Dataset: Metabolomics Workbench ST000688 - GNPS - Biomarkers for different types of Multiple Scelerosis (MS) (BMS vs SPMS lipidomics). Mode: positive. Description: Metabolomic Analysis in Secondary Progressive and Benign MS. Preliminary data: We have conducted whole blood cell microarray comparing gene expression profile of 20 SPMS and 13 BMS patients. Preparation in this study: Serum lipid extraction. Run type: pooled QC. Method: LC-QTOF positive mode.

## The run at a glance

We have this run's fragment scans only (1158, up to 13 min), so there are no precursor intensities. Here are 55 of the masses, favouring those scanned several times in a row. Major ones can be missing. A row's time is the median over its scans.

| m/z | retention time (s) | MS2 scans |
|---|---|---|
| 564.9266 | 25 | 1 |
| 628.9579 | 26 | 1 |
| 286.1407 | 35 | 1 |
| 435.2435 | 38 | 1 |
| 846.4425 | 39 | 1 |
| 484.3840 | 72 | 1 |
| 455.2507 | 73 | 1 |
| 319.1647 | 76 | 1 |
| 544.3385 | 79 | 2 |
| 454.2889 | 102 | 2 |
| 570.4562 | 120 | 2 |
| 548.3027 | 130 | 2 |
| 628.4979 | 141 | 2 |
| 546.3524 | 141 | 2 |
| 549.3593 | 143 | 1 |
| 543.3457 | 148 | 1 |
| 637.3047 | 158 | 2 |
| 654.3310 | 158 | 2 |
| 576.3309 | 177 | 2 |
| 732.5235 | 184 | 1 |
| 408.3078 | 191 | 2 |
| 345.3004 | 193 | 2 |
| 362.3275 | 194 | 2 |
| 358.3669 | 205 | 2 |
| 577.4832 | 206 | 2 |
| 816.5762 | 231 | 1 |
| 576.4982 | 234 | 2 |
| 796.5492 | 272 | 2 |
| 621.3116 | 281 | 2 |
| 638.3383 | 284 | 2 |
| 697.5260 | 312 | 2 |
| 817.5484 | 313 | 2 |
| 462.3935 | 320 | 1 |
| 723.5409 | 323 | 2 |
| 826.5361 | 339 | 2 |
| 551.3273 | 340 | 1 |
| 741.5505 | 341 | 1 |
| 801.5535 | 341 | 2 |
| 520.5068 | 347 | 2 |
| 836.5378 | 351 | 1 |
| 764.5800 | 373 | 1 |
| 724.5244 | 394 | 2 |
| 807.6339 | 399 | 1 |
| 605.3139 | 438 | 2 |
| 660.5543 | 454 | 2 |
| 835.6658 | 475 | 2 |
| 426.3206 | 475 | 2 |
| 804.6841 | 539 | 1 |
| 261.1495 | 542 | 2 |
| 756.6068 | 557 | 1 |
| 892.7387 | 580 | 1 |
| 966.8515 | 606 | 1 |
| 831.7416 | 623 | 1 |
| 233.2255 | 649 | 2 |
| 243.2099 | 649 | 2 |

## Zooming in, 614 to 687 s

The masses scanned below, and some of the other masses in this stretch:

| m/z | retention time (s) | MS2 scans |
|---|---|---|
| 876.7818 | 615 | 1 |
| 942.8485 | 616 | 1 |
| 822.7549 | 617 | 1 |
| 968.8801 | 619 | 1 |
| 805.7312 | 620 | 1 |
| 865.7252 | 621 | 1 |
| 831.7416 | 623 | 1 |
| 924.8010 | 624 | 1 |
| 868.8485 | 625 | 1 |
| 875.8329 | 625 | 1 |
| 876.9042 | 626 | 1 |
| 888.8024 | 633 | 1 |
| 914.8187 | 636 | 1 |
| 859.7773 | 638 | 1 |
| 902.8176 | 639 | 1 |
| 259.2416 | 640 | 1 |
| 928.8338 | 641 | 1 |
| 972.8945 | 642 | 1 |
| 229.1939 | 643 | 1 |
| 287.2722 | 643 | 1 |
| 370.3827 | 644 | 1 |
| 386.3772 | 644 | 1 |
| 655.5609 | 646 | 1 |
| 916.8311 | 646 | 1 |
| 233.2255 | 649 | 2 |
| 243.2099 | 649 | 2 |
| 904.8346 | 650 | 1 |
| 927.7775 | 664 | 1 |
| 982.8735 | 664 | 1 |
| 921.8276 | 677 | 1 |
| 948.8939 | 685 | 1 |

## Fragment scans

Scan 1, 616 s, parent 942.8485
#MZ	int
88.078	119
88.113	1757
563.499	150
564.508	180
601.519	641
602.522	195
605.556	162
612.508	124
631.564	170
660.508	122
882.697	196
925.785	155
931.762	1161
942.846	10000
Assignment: Ion formula C60H112NO6+; adduct and structure open. Confidence 1.00. Class: Glycerolipids.
Peaks:
- 563.499 = C36H67O4+
- 601.519 = C39H69O4+
- 631.564 = C41H75O4+
- 942.846 = C60H112NO6+ (precursor)

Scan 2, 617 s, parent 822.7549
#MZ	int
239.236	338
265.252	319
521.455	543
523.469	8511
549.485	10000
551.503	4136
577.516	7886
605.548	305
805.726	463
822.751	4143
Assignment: [M+NH4]+ of TG 48:1, C51H96O6 (rule-based lipid annotation).
Peaks:
- 521.455 = C33H61O4+
- 523.469 = C33H63O4+
- 549.485 = C35H65O4+
- 551.503 = C35H67O4+
- 577.516 = C37H69O4+
- 805.726 = C51H97O6+ (NH3 lost)
- 822.751 = C51H100NO6+ (precursor)

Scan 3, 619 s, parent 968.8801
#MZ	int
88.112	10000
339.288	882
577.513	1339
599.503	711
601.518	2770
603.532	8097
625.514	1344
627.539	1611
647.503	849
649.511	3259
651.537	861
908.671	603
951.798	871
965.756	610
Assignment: By mass alone: 88.112 C5H14N+. Formula: undetermined. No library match.

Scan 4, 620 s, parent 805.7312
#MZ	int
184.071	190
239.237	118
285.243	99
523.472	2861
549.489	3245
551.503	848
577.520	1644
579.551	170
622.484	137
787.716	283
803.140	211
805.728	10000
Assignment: Elutes with scan 2, and the two masses fit one molecule, C51H96O6, as [M+NH4]+ there and [M+H]+ here. The ion is then C51H97O6+.
Peaks:
- 523.472 = C33H63O4+
- 549.489 = C35H65O4+
- 551.503 = C35H67O4+
- 577.520 = C37H69O4+
- 787.716 = C51H95O5+ (H2O lost)
- 805.728 = C51H97O6+ (precursor)

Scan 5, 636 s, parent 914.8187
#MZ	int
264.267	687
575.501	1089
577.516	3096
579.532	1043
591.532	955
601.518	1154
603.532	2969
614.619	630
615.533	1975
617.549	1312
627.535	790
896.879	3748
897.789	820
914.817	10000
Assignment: Level 3: TG 55:4 | C58H104O6 | [M+NH4]+. Sum composition; the individual chains are not resolved.
Peaks:
- 264.267 = C18H34N+
- 575.501 = C37H67O4+
- 577.516 = C37H69O4+
- 579.532 = C37H71O4+
- 591.532 = C38H71O4+
- 601.518 = C39H69O4+
- 603.532 = C39H71O4+
- 614.619 = C42H80NO+
- 615.533 = C40H71O4+
- 617.549 = C40H73O4+
- 627.535 = C41H71O4+
- 897.789 = C58H105O6+ (NH3 lost)
- 914.817 = C58H108NO6+ (precursor)

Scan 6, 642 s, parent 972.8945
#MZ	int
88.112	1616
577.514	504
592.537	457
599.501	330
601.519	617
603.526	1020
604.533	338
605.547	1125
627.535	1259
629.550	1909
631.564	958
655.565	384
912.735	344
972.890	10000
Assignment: Ion formula C62H118NO6+; adduct and structure open. Confidence 0.91. Class: Glycerolipids.
Peaks:
- 577.514 = C37H69O4+
- 601.519 = C39H69O4+
- 604.533 = C38H70NO4+
- 605.547 = C39H73O4+
- 629.550 = C41H73O4+
- 631.564 = C41H75O4+
- 972.890 = C62H118NO6+ (precursor)

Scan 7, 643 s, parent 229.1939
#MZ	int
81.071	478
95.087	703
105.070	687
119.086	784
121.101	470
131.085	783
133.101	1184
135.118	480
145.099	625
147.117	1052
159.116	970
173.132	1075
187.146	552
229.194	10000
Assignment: Ion formula C17H25+; adduct and structure open. Confidence 0.99.
Peaks:
- 105.070 = C8H9+
- 119.086 = C9H11+
- 121.101 = C9H13+
- 131.085 = C10H11+ (C7H14 lost)
- 133.101 = C10H13+ (C7H12 lost)
- 147.117 = C11H15+ (C6H10 lost)
- 159.116 = C12H15+ (C5H10 lost)
- 173.132 = C13H17+ (C4H8 lost)
- 187.146 = C14H19+ (C3H6 lost)
- 229.194 = C17H25+ (precursor)

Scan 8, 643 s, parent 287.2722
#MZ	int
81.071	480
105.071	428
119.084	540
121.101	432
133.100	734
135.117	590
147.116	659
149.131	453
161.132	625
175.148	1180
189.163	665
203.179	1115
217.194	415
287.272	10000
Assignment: Ion formula C21H35+; adduct and structure open. Confidence 0.95.
Peaks:
- 81.071 = C6H9+
- 105.071 = C8H9+
- 119.084 = C9H11+
- 121.101 = C9H13+
- 133.100 = C10H13+
- 135.117 = C10H15+
- 147.116 = C11H15+
- 161.132 = C12H17+
- 175.148 = C13H19+
- 189.163 = C14H21+ (C7H14 lost)
- 203.179 = C15H23+ (C6H12 lost)
- 217.194 = C16H25+ (C5H10 lost)
- 287.272 = C21H35+ (precursor)

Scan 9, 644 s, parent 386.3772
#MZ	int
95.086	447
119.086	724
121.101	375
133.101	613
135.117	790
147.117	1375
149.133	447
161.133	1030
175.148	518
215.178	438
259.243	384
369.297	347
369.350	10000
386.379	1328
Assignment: Ion formula C27H48N+; adduct and structure open. Confidence 1.00. Class: Steroids and steroid derivatives.
Peaks:
- 95.086 = C7H11+
- 119.086 = C9H11+
- 133.101 = C10H13+
- 135.117 = C10H15+
- 147.117 = C11H15+
- 149.133 = C11H17+
- 161.133 = C12H17+
- 175.148 = C13H19+
- 215.178 = C16H23+
- 369.350 = C27H45+ (NH3 lost)
- 386.379 = C27H48N+ (precursor)

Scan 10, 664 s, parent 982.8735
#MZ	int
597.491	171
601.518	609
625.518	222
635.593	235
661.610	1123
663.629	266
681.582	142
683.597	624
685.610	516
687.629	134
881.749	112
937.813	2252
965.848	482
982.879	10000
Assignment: triacylglycerol; TG 60:5; C63H112O6; [M+NH4]+.
Peaks:
- 597.491 = C39H65O4+
- 601.518 = C39H69O4+
- 625.518 = C41H69O4+
- 635.593 = C41H79O4+
- 661.610 = C43H81O4+
- 663.629 = C43H83O4+
- 681.582 = C45H77O4+
- 683.597 = C45H79O4+
- 685.610 = C45H81O4+
- 687.629 = C45H83O4+
- 937.813 = C61H109O6+ (C2H7N lost)
- 965.848 = C63H113O6+ (NH3 lost)
- 982.879 = C63H116NO6+ (precursor)

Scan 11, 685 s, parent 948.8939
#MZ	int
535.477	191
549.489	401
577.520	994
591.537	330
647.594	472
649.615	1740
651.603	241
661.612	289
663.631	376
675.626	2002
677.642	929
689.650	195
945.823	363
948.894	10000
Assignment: Lipid: TG 57:1 (C60H114O6, [M+NH4]+).
Peaks:
- 549.489 = C35H65O4+
- 577.520 = C37H69O4+
- 591.537 = C38H71O4+
- 647.594 = C42H79O4+
- 649.615 = C42H81O4+
- 661.612 = C43H81O4+
- 663.631 = C43H83O4+
- 675.626 = C44H83O4+
- 677.642 = C44H85O4+
- 948.894 = C60H118NO6+ (precursor)

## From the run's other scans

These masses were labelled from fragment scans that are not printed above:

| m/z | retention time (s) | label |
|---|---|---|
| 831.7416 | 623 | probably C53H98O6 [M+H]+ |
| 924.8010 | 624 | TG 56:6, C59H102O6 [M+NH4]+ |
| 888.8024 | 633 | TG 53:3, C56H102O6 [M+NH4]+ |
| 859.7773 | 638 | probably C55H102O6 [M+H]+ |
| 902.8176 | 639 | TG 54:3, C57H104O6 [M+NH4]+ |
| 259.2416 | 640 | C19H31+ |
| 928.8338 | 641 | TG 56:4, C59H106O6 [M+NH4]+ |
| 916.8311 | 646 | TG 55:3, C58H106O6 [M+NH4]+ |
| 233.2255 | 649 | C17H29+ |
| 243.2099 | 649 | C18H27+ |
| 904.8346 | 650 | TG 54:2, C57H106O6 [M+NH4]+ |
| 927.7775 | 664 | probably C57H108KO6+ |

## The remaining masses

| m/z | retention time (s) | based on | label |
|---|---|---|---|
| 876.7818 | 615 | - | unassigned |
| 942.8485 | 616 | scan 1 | C60H112NO6+ |
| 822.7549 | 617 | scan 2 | TG 48:1, C51H96O6 [M+NH4]+ |
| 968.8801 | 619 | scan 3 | unassigned |
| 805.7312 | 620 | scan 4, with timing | probably [M+H]+ of the molecule that gives 822.7549 (TG 48:1) |
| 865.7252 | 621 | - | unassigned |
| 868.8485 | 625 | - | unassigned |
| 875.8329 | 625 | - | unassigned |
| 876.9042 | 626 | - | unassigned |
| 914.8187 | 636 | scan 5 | TG 55:4, C58H104O6 [M+NH4]+ |
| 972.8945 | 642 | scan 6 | C62H118NO6+ |
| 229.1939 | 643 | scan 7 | C17H25+ |
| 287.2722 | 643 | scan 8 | C21H35+ |
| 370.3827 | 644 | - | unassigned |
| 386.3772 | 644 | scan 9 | C27H48N+ |
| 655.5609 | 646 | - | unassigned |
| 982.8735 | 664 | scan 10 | TG 60:5, C63H112O6 [M+NH4]+ |
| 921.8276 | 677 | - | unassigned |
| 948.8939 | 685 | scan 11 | TG 57:1, C60H114O6 [M+NH4]+ |

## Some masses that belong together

- At 617 s, 2 masses probably come from one molecule, TG 48:1 (C51H96O6): 822.7549 [M+NH4]+ and 805.7312 [M+H]+.